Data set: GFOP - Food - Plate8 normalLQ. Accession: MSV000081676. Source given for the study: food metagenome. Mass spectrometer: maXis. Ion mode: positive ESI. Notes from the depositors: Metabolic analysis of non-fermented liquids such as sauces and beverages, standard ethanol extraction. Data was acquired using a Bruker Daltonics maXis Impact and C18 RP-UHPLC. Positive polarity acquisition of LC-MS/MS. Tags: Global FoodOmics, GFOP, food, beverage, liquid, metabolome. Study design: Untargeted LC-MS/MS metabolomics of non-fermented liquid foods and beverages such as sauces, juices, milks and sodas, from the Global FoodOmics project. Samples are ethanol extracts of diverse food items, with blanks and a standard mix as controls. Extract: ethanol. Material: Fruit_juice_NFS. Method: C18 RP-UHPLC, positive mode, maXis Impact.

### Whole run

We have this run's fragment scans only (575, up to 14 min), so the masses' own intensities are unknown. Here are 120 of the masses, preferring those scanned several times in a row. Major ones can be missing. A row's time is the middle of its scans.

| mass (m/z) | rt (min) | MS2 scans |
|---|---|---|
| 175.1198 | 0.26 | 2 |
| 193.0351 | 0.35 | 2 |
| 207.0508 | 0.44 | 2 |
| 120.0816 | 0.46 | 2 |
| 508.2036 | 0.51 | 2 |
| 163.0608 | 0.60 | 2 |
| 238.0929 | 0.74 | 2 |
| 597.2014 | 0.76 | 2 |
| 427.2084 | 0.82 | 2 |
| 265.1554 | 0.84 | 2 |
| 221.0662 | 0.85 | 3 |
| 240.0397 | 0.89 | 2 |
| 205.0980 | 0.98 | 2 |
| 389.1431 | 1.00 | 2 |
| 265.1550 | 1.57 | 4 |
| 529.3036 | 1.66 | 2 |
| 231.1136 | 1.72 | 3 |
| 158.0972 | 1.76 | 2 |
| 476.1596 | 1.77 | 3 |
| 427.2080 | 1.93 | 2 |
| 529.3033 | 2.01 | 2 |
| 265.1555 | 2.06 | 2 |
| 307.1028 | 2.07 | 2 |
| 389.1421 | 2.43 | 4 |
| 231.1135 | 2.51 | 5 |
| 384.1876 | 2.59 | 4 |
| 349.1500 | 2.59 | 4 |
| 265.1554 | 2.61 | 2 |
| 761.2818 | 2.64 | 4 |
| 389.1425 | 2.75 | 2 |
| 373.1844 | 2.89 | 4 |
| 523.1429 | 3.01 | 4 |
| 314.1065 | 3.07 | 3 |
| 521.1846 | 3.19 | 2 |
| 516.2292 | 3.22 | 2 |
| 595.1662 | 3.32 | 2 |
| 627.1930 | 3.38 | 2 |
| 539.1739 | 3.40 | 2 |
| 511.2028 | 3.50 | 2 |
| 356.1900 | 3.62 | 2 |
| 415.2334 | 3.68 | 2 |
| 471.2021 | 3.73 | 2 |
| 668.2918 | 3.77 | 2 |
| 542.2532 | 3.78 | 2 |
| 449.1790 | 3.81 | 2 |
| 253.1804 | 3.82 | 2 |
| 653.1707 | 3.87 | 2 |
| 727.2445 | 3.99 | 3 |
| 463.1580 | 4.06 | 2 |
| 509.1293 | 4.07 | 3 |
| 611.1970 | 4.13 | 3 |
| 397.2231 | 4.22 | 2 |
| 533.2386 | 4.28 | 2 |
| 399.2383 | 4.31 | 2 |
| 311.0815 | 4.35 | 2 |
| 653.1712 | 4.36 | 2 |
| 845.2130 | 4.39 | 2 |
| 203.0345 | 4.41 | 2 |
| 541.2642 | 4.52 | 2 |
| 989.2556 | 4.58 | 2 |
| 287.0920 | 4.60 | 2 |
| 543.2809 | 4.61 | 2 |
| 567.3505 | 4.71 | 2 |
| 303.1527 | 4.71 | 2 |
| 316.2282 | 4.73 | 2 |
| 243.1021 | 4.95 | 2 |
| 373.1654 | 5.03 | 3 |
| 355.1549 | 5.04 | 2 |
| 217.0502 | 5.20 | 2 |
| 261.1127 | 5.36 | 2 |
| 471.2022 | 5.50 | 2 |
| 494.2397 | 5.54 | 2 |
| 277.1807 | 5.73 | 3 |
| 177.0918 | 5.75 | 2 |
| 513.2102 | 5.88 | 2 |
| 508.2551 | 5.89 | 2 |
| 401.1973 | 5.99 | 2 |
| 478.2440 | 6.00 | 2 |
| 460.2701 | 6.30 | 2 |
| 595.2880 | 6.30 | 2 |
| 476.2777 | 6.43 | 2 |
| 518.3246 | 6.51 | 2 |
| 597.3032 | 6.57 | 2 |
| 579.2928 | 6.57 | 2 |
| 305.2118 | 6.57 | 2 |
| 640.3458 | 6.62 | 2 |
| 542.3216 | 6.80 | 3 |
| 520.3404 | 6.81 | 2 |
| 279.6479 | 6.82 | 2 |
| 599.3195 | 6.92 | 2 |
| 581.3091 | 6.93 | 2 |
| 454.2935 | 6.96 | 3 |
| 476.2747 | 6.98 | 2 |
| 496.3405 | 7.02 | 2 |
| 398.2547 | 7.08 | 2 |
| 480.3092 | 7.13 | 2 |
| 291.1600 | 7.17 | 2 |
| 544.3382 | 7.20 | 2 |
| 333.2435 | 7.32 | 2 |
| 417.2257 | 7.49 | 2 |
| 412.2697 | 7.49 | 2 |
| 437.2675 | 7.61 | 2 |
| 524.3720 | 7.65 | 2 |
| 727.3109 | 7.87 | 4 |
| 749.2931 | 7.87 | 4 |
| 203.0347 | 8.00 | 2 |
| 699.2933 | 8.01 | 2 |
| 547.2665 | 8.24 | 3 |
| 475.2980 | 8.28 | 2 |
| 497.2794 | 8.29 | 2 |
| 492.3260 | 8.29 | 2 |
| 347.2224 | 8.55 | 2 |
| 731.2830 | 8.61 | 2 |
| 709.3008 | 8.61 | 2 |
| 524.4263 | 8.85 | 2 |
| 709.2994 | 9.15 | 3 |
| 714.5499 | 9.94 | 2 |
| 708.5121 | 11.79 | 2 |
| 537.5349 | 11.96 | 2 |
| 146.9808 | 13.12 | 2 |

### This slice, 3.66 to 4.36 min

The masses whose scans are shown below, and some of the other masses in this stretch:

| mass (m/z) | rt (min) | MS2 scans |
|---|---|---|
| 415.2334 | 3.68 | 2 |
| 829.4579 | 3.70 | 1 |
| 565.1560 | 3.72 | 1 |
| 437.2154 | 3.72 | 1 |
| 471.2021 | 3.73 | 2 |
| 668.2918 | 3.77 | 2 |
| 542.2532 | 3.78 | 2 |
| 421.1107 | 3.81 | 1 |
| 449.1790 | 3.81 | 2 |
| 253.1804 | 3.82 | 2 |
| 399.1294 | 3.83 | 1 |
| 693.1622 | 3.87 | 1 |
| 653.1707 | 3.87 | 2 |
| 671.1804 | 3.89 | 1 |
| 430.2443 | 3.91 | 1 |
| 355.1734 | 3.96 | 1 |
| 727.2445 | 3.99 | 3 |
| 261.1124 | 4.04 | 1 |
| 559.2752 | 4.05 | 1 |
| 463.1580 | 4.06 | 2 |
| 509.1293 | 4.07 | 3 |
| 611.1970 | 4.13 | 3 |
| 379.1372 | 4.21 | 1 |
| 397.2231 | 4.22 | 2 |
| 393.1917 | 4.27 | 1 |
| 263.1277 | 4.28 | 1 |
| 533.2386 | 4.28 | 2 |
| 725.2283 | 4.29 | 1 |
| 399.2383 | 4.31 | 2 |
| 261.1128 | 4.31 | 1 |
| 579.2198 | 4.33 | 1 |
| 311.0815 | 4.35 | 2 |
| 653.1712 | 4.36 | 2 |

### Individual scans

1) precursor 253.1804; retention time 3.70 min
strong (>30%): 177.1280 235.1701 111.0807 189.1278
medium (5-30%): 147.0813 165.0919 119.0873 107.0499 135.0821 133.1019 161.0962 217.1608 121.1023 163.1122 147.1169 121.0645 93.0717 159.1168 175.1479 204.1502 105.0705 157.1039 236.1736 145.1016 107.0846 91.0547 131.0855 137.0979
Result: Ion formula C15H25O3+; adduct and structure open.
Fragment ions:
- m/z 91.0547 C7H7+ (loss of C8H18O3)
- m/z 105.0705 C8H9+ (loss of C7H16O3)
- m/z 107.0499 C7H7O+ (loss of C8H18O2)
- m/z 111.0807 C7H11O+ (loss of C8H14O2)
- m/z 121.0645 C8H9O+ (loss of C7H16O2)
- m/z 121.1023 C9H13+ (loss of C6H12O3)
- m/z 131.0855 C10H11+
- m/z 133.1019 C10H13+ (loss of C5H12O3)
- m/z 147.1169 C11H15+ (loss of C4H10O3)
- m/z 159.1168 C12H15+
- m/z 163.1122 C11H15O+ (loss of C4H10O2)
- m/z 165.0919 C10H13O2+ (loss of C5H12O)
- m/z 175.1479 C13H19+ (loss of C2H6O3)
- m/z 177.1280 C12H17O+ (loss of C3H8O2)
- m/z 189.1278 C13H17O+
- m/z 217.1608 C15H21O+ (loss of 2 H2O)
- m/z 235.1701 C15H23O2+ (loss of H2O)

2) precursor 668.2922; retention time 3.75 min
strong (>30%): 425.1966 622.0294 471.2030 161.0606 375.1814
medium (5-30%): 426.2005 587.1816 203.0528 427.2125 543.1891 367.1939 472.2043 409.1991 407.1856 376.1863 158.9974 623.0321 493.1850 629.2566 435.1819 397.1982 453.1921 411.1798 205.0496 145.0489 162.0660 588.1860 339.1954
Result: C32H46NO14+; most likely C32H42O14 as [M+NH4]+. No structure assigned.
Structure candidates for C32H42O14 [M+NH4]+, most likely first:
- 0.47 CC1(C)OC2CC(=O)OCC23C1CC(=O)C1(C)C3CCC(C)(C(OC2OC(CO)C(O)C(O)C2O)c2ccoc2)C12OC2C(=O)O
- 0.08 Ichangin 4-glucoside, CC(C)(O)C1CC(=O)C2(C)C(CCC3(C)C(c4ccoc4)OC(=O)C4OC432)C12COC(=O)CC2OC1OC(CO)C(O)C(O)C1O
- 0.45 other
Fragment ions:
- m/z 161.0606 C10H9O2+
- m/z 205.0496 C11H9O4+
- m/z 339.1954 C22H27O3+
- m/z 375.1814 C21H27O6+
- m/z 411.1798 C24H27O6+
- m/z 425.1966 C25H29O6+
- m/z 427.2125 C25H31O6+
- m/z 471.2030 C26H31O8+ (loss of C6H15NO6)

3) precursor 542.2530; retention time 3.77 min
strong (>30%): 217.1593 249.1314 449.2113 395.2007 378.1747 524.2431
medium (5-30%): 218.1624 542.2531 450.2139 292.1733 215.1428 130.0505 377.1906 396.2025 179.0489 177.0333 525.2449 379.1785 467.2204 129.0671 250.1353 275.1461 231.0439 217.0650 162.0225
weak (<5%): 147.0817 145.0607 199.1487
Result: C25H40N3O8S+; most likely C25H39N3O8S as [M+H]+. No structure assigned. Likely class: Carboxylic acids and derivatives.
Fragment ions:
- m/z 129.0671 C5H9N2O2+
- m/z 130.0505 C5H8NO3+
- m/z 145.0607 C5H9N2O3+
- m/z 147.0817 C10H11O+
- m/z 162.0225 C5H8NO3S+
- m/z 199.1487 C15H19+
- m/z 217.1593 C15H21O+
- m/z 249.1314 C15H21OS+
- m/z 292.1733 C17H26NOS+
- m/z 377.1906 C20H29N2O3S+ (loss of C5H11NO5)
- m/z 378.1747 C20H28NO4S+ (loss of C5H12N2O4)
- m/z 395.2007 C20H31N2O4S+ (loss of C5H9NO4)
- m/z 449.2113 C23H33N2O5S+ (loss of C2H7NO3)
- m/z 467.2204 C23H35N2O6S+ (loss of C2H5NO2)
- m/z 524.2431 C25H38N3O7S+ (loss of H2O)
- m/z 542.2531 C25H40N3O8S+ (precursor)

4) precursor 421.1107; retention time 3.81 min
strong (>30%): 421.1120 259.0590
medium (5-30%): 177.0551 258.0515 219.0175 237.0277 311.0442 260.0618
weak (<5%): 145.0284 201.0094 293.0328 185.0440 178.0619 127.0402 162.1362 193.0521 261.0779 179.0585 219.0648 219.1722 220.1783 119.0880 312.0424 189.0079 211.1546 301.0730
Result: C18H22NaO10+; most likely C18H22O10 as [M+Na]+. No structure assigned. Another ion of the same compound would help confirm this.
Fragment ions:
- m/z 127.0402 C6H7O3+
- m/z 145.0284 C9H5O2+
- m/z 177.0551 C10H9O3+
- m/z 219.0648 C10H12NaO4+
- m/z 258.0515 C12H11NaO5+•
- m/z 259.0590 C12H12NaO5+ (loss of C6H10O5)
- m/z 261.0779 C14H13O5+ (loss of C4H9NaO5)
- m/z 421.1120 C18H22NaO10+ (precursor)

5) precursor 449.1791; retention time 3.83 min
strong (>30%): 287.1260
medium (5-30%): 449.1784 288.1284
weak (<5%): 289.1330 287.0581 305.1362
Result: C21H30NaO9+; most likely C21H30O9 as [M+Na]+. No structure assigned.
Fragment ions:
- m/z 287.1260 C15H20NaO4+ (loss of C6H10O5)
- m/z 449.1784 C21H30NaO9+ (precursor)

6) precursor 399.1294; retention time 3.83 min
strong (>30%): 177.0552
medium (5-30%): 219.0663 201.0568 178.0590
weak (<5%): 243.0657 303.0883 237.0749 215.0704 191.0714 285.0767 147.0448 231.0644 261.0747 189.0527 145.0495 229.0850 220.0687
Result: Comes out with scan 4, and together they fit one molecule, C18H22O10, as [M+Na]+ there and [M+H]+ here. The ion is then C18H23O10+.
Structure candidates for C18H22O10 [M+H]+, most likely first:
- 0.07 Picraquassioside A, COc1c(CCC(=O)O)c(OC2OC(CO)C(O)C(O)C2O)cc2occc12
- 0.04 COc1cc2occc2c(OC2OC(CO)C(O)C(O)C2O)c1CCC(=O)O
- 0.89 other
Fragment ions:
- m/z 177.0552 C10H9O3+
- m/z 219.0663 C12H11O4+ (loss of C6H12O6)

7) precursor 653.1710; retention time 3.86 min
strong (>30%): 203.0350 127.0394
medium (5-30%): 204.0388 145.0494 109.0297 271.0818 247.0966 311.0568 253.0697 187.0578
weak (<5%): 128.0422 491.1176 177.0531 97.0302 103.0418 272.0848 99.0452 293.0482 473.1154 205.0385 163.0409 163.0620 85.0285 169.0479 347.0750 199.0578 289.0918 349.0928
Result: C29H33O17+; most likely C29H32O17 as [M+H]+. No structure assigned.
Fragment ions:
- m/z 109.0297 C6H5O2+
- m/z 127.0394 C6H7O3+
- m/z 145.0494 C6H9O4+
- m/z 203.0350 C11H7O4+
- m/z 247.0966 C14H15O4+
- m/z 271.0818 C12H15O7+
- m/z 311.0568 C17H11O6+

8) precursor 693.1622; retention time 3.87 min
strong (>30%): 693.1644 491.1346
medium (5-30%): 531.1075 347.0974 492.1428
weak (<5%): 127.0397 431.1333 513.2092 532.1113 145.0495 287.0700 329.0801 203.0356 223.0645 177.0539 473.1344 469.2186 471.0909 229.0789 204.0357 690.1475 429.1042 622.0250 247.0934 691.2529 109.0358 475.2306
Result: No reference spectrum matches. No confident formula. Losses from the precursor: C6H10O5 to 531.1075. By mass alone: 127.0397 C6H7O3+.

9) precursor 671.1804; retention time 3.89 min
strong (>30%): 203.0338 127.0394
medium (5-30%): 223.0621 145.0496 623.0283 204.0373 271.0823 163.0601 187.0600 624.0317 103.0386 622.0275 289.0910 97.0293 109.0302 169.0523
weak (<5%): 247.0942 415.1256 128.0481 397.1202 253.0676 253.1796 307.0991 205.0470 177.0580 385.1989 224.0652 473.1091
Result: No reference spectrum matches. No confident formula. By mass alone: 103.0386 C4H7O3+, 97.0293 C5H5O2+.

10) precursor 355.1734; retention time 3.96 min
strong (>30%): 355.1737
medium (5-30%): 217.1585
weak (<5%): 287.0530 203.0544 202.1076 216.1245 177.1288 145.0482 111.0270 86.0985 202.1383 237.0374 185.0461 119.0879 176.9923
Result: Tentative composition C16H28NaO7+.
Fragment ions:
- m/z 145.0482 C4H10NaO4+
- m/z 177.1288 C12H17O+
- m/z 185.0461 C8H9O5+
- m/z 203.0544 C6H12NaO6+ (loss of C10H16O)
- m/z 355.1737 C16H28NaO7+ (precursor)

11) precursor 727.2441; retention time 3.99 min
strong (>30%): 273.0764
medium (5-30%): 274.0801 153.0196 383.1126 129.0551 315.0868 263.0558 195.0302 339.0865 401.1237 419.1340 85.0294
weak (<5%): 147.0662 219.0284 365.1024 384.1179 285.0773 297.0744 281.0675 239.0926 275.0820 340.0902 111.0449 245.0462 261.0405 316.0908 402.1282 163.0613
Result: C33H43O18+; most likely C33H42O18 as [M+H]+. No structure assigned. Likely class: Flavonoids.
Structure candidates for C33H42O18 [M+H]+, most likely first:
- 0.16 Naringin 6''-rhamnoside, CC1OC(OCC2OC(Oc3cc(O)c4c(c3)OC(c3ccc(O)cc3)CC4=O)C(OC3OC(C)C(O)C(O)C3O)C(O)C2O)C(O)C(O)C1O
- 0.04 CC1OC(OC2C(OC3C(Oc4cc(O)c5c(c4)OC(c4ccc(O)cc4)CC5=O)OC(CO)C(O)C3O)OC(C)C(O)C2O)C(O)C(O)C1O (in silico)
- 0.80 other
Fragment ions:
- m/z 85.0294 C4H5O2+
- m/z 129.0551 C6H9O3+
- m/z 147.0662 C6H11O4+
- m/z 153.0196 C7H5O4+
- m/z 195.0302 C9H7O5+
- m/z 219.0284 C11H7O5+
- m/z 263.0558 C13H11O6+
- m/z 273.0764 C15H13O5+
- m/z 315.0868 C17H15O6+
- m/z 339.0865 C19H15O6+
- m/z 365.1024 C21H17O6+
- m/z 383.1126 C21H19O7+
- m/z 401.1237 C21H21O8+
- m/z 419.1340 C21H23O9+

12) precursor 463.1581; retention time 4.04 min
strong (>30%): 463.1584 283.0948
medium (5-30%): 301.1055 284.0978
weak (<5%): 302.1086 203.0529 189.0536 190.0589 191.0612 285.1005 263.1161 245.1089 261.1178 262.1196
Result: C21H28NaO10+; most likely C21H28O10 as [M+Na]+. No structure assigned.
Structure candidates for C21H28O10 [M+Na]+, most likely first:
- 0.18 COc1ccc2ccc(=O)oc2c1CC(O)C(C)(C)OC1OC(CO)C(O)C(O)C1O
- 0.82 other
Fragment ions:
- m/z 189.0536 C9H10NaO3+
- m/z 203.0529 C6H12NaO6+
- m/z 283.0948 C15H16NaO4+ (loss of C6H12O6)
- m/z 301.1055 C15H18NaO5+ (loss of C6H10O5)
- m/z 463.1584 C21H28NaO10+ (precursor)

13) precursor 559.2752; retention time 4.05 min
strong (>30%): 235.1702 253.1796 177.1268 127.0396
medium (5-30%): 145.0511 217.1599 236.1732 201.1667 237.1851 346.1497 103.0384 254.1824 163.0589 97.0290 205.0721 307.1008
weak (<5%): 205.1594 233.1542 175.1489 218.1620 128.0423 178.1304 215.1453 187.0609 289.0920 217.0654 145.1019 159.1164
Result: C27H43O12+; most likely C27H42O12 as [M+H]+. No structure assigned.
Fragment ions:
- m/z 97.0290 C5H5O2+
- m/z 103.0384 C4H7O3+
- m/z 127.0396 C6H7O3+
- m/z 145.0511 C6H9O4+
- m/z 175.1489 C13H19+
- m/z 205.0721 C8H13O6+
- m/z 205.1594 C14H21O+
- m/z 217.1599 C15H21O+
- m/z 233.1542 C15H21O2+
- m/z 235.1702 C15H23O2+
- m/z 237.1851 C15H25O2+
- m/z 253.1796 C15H25O3+

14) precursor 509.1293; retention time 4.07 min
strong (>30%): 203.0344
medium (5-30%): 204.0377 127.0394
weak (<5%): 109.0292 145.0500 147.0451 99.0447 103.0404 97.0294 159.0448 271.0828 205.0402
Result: Tentatively CC(O)(CC(=O)O)CC(=O)OCC1OC(Oc2c3ccoc3cc3oc(=O)ccc23)C(O)C(O)C1O or a related isomer (C23H24O13, [M+H]+).
Fragment ions:
- m/z 127.0394 C6H7O3+
- m/z 203.0344 C11H7O4+

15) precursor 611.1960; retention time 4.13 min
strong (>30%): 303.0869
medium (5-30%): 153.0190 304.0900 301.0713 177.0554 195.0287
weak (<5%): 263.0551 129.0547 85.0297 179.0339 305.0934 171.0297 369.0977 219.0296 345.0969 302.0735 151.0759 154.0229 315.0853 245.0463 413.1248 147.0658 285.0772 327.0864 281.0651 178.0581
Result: [M+H]+ of Hesperidin (C28H34O15); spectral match. COc1ccc(C2CC(=O)c3c(O)cc(OC4OC(COC5OC(C)C(O)C(O)C5O)C(O)C(O)C4O)cc3O2)cc1O The isomer Neohesperidin (COc1ccc(C2CC(=O)c3c(O)cc(OC4OC(CO)C(O)C(O)C4OC4OC(C)C(O)C(O)C4O)cc3O2)cc1O) fits about as well.
Fragment ions:
- m/z 85.0297 C4H5O2+
- m/z 129.0547 C6H9O3+
- m/z 151.0759 C9H11O2+
- m/z 153.0190 C7H5O4+
- m/z 171.0297 C7H7O5+
- m/z 177.0554 C10H9O3+
- m/z 179.0339 C9H7O4+
- m/z 195.0287 C9H7O5+
- m/z 219.0296 C11H7O5+
- m/z 245.0463 C13H9O5+
- m/z 263.0551 C13H11O6+
- m/z 285.0772 C16H13O5+
- m/z 301.0713 C16H13O6+
- m/z 303.0869 C16H15O6+
- m/z 327.0864 C18H15O6+
- m/z 345.0969 C18H17O7+
- m/z 369.0977 C20H17O7+
- m/z 413.1248 C22H21O8+ (loss of C6H14O7)

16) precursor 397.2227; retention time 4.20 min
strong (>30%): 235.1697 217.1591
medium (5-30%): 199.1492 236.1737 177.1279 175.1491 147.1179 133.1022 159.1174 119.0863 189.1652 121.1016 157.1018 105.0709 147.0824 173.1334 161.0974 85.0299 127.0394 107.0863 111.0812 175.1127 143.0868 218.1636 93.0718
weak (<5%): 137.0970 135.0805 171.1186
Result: C21H33O7+; most likely C21H32O7 as [M+H]+. No structure assigned.
Fragment ions:
- m/z 105.0709 C8H9+
- m/z 107.0863 C8H11+
- m/z 111.0812 C7H11O+
- m/z 119.0863 C9H11+
- m/z 121.1016 C9H13+
- m/z 127.0394 C6H7O3+
- m/z 133.1022 C10H13+
- m/z 135.0805 C9H11O+
- m/z 137.0970 C9H13O+
- m/z 143.0868 C11H11+
- m/z 147.1179 C11H15+
- m/z 157.1018 C12H13+
- m/z 159.1174 C12H15+
- m/z 161.0974 C11H13O+
- m/z 171.1186 C13H15+
- m/z 173.1334 C13H17+
- m/z 175.1127 C12H15O+
- m/z 175.1491 C13H19+
- m/z 177.1279 C12H17O+
- m/z 189.1652 C14H21+
- m/z 199.1492 C15H19+ (loss of C6H14O7)
- m/z 217.1591 C15H21O+ (loss of C6H12O6)
- m/z 235.1697 C15H23O2+ (loss of C6H10O5)

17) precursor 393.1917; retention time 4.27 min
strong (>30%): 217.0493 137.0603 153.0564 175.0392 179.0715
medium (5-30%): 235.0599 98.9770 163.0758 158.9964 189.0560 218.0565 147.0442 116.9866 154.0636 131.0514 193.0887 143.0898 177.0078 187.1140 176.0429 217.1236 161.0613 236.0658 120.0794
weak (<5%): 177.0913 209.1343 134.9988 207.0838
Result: Tentatively COc1cc(CCC(O)CC(O)CCc2cc(O)c(O)c(OC)c2)ccc1O or a related isomer (C21H28O7, [M+H]+).
Structure candidates for C21H28O7 [M+H]+, most likely first:
- 0.34 COc1cc(CCC(O)CC(O)CCc2cc(O)c(O)c(OC)c2)ccc1O
- 0.20 COc1ccc(CCC(O)CC(O)CCc2cc(O)c(O)c(OC)c2)cc1O
- 0.08 1,7-bis(4-hydroxy-3-methoxyphenyl)heptane-2,3,5-triol, COc1cc(CCC(O)CC(O)C(O)Cc2ccc(O)c(OC)c2)ccc1O
- 0.38 other
Fragment ions:
- m/z 137.0603 C8H9O2+
- m/z 147.0442 C9H7O2+
- m/z 161.0613 C10H9O2+
- m/z 163.0758 C10H11O2+
- m/z 175.0392 C10H7O3+
- m/z 177.0913 C11H13O2+
- m/z 179.0715 C10H11O3+
- m/z 189.0560 C11H9O3+
- m/z 209.1343 C16H17+ (loss of C5H12O7)
- m/z 217.0493 C12H9O4+ (loss of C9H20O3)
- m/z 217.1236 C14H17O2+ (loss of C7H12O5)
- m/z 235.0599 C12H11O5+ (loss of C9H18O2)

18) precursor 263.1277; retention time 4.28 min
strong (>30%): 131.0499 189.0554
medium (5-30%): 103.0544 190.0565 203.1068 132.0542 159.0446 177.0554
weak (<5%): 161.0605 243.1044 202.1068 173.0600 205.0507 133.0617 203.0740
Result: C15H19O4+; most likely C15H18O4 as [M+H]+. No structure assigned.
Structure candidates for C15H18O4 [M+H]+, most likely first:
- 0.10 Osthol, COc1ccc2ccc(=O)oc2c1CCC(C)(C)O
- 0.07 COc1ccc2ccc(=O)oc2c1CC(O)C(C)C (in silico)
- 0.83 other
Fragment ions:
- m/z 103.0544 C8H7+ (loss of C7H12O4)
- m/z 131.0499 C9H7O+ (loss of C6H12O3)
- m/z 159.0446 C10H7O2+ (loss of C5H12O2)
- m/z 161.0605 C10H9O2+ (loss of C5H10O2)
- m/z 177.0554 C10H9O3+ (loss of C5H10O)
- m/z 189.0554 C11H9O3+ (loss of C4H10O)
- m/z 203.1068 C13H15O2+ (loss of C2H4O2)

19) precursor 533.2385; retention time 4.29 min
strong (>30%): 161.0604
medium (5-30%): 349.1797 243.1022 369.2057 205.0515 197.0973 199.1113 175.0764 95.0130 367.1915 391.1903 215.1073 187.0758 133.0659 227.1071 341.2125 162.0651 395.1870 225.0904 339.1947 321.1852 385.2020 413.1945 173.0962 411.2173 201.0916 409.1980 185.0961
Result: C28H37O10+; most likely C28H36O10 as [M+H]+. No structure assigned.
Structure candidates for C28H36O10 [M+H]+, most likely first:
- 0.48 Nomilinic acid, CC(=O)OC(CC(=O)O)C1(C)C(C(C)(C)O)CC(=O)C2(C)C1CCC1(C)C(c3ccoc3)OC(=O)C3OC312
- 0.06 CC(=O)OC(C)(C)C1C(=O)CC2(C)C(CCC3(C)C(c4ccoc4)OC(=O)C4OC432)C1(C)C(O)CC(=O)O
- 0.05 CC(=O)OC1CC2C(C)(C)OC(=O)CC(O)C2(C)C2C(O)CC3(C)C(c4ccoc4)OC(=O)C4OC43C12C
- 0.41 other
Fragment ions:
- m/z 95.0130 C5H3O2+
- m/z 133.0659 C9H9O+
- m/z 161.0604 C10H9O2+
- m/z 173.0962 C12H13O+
- m/z 175.0764 C11H11O2+
- m/z 185.0961 C13H13O+
- m/z 187.0758 C12H11O2+
- m/z 197.0973 C14H13O+
- m/z 201.0916 C13H13O2+
- m/z 205.0515 C11H9O4+
- m/z 215.1073 C14H15O2+
- m/z 227.1071 C15H15O2+
- m/z 243.1022 C15H15O3+
- m/z 321.1852 C22H25O2+
- m/z 341.2125 C22H29O3+ (loss of C6H8O7)
- m/z 349.1797 C23H25O3+ (loss of C5H12O7)
- m/z 367.1915 C23H27O4+ (loss of C5H10O6)
- m/z 369.2057 C23H29O4+ (loss of C5H8O6)
- m/z 385.2020 C23H29O5+ (loss of C5H8O5)
- m/z 391.1903 C25H27O4+
- m/z 395.1870 C24H27O5+ (loss of C4H10O5)
- m/z 411.2173 C25H31O5+ (loss of C3H6O5)

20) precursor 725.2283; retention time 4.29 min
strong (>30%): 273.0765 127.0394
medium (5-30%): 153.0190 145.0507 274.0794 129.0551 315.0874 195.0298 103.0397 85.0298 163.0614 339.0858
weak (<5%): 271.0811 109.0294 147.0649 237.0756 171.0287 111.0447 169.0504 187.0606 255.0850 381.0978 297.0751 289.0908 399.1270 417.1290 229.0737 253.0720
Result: [M+H]+ of Melitidin (C33H40O18); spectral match. CC1OC(OC2C(Oc3cc(O)c4c(c3)OC(c3ccc(O)cc3)CC4=O)OC(COC(=O)CC(C)(O)CC(=O)O)C(O)C2O)C(O)C(O)C1O Regioisomers cannot be ruled out by MS2.
Fragment ions:
- m/z 103.0397 C4H7O3+
- m/z 109.0294 C6H5O2+
- m/z 111.0447 C6H7O2+
- m/z 127.0394 C6H7O3+
- m/z 129.0551 C6H9O3+
- m/z 145.0507 C6H9O4+
- m/z 147.0649 C6H11O4+
- m/z 153.0190 C7H5O4+
- m/z 163.0614 C6H11O5+
- m/z 169.0504 C8H9O4+
- m/z 171.0287 C7H7O5+
- m/z 187.0606 C8H11O5+
- m/z 195.0298 C9H7O5+
- m/z 237.0756 C12H13O5+
- m/z 271.0811 C12H15O7+
- m/z 273.0765 C15H13O5+
- m/z 315.0874 C17H15O6+
- m/z 339.0858 C19H15O6+
- m/z 381.0978 C21H17O7+

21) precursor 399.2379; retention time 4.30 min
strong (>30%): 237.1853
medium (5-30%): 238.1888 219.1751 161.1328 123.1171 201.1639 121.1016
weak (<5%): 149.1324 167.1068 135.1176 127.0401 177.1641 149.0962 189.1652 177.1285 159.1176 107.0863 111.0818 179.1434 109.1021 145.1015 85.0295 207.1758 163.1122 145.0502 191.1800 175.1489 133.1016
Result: Level 3: related to the [M+H]+ ion of Megastigm-5-en-4-one 9-glucoside, CC1=C(CCC(C)OC2OC(CO)C(O)C(O)C2O)C(C)(C)CCC1=O, with +C2H2 (+26.0157 Da). So [M+H]+ of C21H34O7. Reads as C2H2 more (two carbons and a double bond). The formula is firmer than the structure.
Fragment ions:
- m/z 85.0295 C4H5O2+
- m/z 107.0863 C8H11+
- m/z 109.1021 C8H13+
- m/z 111.0818 C7H11O+
- m/z 121.1016 C9H13+
- m/z 123.1171 C9H15+
- m/z 127.0401 C6H7O3+
- m/z 133.1016 C10H13+
- m/z 135.1176 C10H15+
- m/z 145.0502 C6H9O4+
- m/z 145.1015 C11H13+
- m/z 149.0962 C10H13O+
- m/z 149.1324 C11H17+
- m/z 159.1176 C12H15+
- m/z 161.1328 C12H17+
- m/z 163.1122 C11H15O+
- m/z 175.1489 C13H19+
- m/z 177.1641 C13H21+
- m/z 201.1639 C15H21+ (loss of C6H14O7)
- m/z 219.1751 C15H23O+ (loss of C6H12O6)
- m/z 237.1853 C15H25O2+ (loss of C6H10O5)

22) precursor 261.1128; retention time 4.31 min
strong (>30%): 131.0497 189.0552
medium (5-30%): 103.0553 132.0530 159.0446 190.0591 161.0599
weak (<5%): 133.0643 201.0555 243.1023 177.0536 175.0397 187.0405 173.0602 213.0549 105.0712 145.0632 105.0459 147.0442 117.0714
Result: C15H17O4+; most likely C15H16O4 as [M+H]+. No structure assigned.
Structure candidates, most likely first:
- 0.13 Meranzin, COc1ccc2ccc(=O)oc2c1CC(O)C(C)(C)O as [M+H-H2O]+
- 0.09 Isomeranzin, COc1ccc2ccc(=O)oc2c1CC(=O)C(C)C as [M+H]+
- 0.08 Meranzin, COc1ccc2ccc(=O)oc2c1CC1OC1(C)C as [M+H]+
- 0.70 other
Fragment ions:
- m/z 103.0553 C8H7+ (loss of C7H10O4)
- m/z 131.0497 C9H7O+ (loss of C6H10O3)
- m/z 159.0446 C10H7O2+ (loss of C5H10O2)
- m/z 161.0599 C10H9O2+ (loss of C5H8O2)
- m/z 189.0552 C11H9O3+ (loss of C4H8O)

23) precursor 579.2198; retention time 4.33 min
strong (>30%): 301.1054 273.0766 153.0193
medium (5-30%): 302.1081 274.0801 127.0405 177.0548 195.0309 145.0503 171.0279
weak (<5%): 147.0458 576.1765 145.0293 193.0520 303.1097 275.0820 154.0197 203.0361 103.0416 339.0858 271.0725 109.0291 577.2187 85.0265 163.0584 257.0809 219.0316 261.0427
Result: Tentative composition C30H36NaO10+.
Fragment ions:
- m/z 127.0405 C6H7O3+
- m/z 145.0503 C6H9O4+
- m/z 153.0193 C7H5O4+
- m/z 171.0279 C5H8NaO5+
- m/z 177.0548 C10H9O3+
- m/z 273.0766 C15H13O5+
- m/z 301.1054 C15H18NaO5+

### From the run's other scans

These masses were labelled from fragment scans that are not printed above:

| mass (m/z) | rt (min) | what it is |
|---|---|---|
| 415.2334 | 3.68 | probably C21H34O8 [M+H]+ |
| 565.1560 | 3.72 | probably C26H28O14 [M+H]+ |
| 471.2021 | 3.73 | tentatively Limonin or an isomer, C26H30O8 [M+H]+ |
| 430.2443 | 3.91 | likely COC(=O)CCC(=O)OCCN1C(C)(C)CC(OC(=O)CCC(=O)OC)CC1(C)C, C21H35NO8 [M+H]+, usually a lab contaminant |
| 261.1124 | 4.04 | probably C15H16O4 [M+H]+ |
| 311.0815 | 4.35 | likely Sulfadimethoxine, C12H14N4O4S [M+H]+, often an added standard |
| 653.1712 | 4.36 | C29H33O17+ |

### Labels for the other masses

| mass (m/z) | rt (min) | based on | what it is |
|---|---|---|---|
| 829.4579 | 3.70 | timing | probably [2M+H]+ of the molecule that gives 415.2334 (C21H34O8) |
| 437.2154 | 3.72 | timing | probably [M+Na]+ of the molecule that gives 415.2334 (C21H34O8) |
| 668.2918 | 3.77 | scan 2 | probably C32H42O14 [M+NH4]+ |
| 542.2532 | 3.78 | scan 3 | probably C25H39N3O8S [M+H]+ |
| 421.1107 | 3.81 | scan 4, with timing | probably [M+Na]+ of the molecule that gives 399.1294 (C18H22O10) |
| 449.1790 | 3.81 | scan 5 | probably C21H30O9 [M+Na]+ |
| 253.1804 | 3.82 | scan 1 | C15H25O3+ |
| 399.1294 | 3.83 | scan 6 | probably C18H22O10 [M+H]+ |
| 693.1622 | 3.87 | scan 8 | no label |
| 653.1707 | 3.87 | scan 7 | probably C29H32O17 [M+H]+ |
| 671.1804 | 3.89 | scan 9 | no label |
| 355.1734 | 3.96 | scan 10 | tentatively C16H28NaO7+ |
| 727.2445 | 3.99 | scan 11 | probably C33H42O18 [M+H]+ |
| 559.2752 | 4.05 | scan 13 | probably C27H42O12 [M+H]+ |
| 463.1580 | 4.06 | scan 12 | probably C21H28O10 [M+Na]+ |
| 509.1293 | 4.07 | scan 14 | tentatively CC(O)(CC(=O)O)CC(=O)OCC1OC(Oc2c3ccoc3cc3oc(=O)ccc23)C(O)C(O)C1O or an isomer, C23H24O13 [M+H]+ |
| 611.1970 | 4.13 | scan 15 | putatively Hesperidin or an isomer, C28H34O15 [M+H]+ |
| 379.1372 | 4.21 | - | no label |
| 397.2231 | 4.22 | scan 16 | probably C21H32O7 [M+H]+ |
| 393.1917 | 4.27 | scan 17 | tentatively COc1cc(CCC(O)CC(O)CCc2cc(O)c(O)c(OC)c2)ccc1O or an isomer, C21H28O7 [M+H]+ |
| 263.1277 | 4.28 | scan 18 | probably C15H18O4 [M+H]+ |
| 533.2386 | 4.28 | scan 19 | probably C28H36O10 [M+H]+ |
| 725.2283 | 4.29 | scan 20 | putatively Melitidin or an isomer, C33H40O18 [M+H]+ |
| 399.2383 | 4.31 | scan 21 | probably C21H34O7 [M+H]+ |
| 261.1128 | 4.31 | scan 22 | probably C15H16O4 [M+H]+ |
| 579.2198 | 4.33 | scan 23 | tentatively C30H36NaO10+ |

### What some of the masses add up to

- At 3.68 min, 3 masses probably come from one molecule, C21H34O8: 415.2334 [M+H]+, 437.2154 [M+Na]+ and 829.4579 [2M+H]+.
- At 3.83 min, 2 masses probably come from one molecule, C18H22O10: 399.1294 [M+H]+ and 421.1107 [M+Na]+.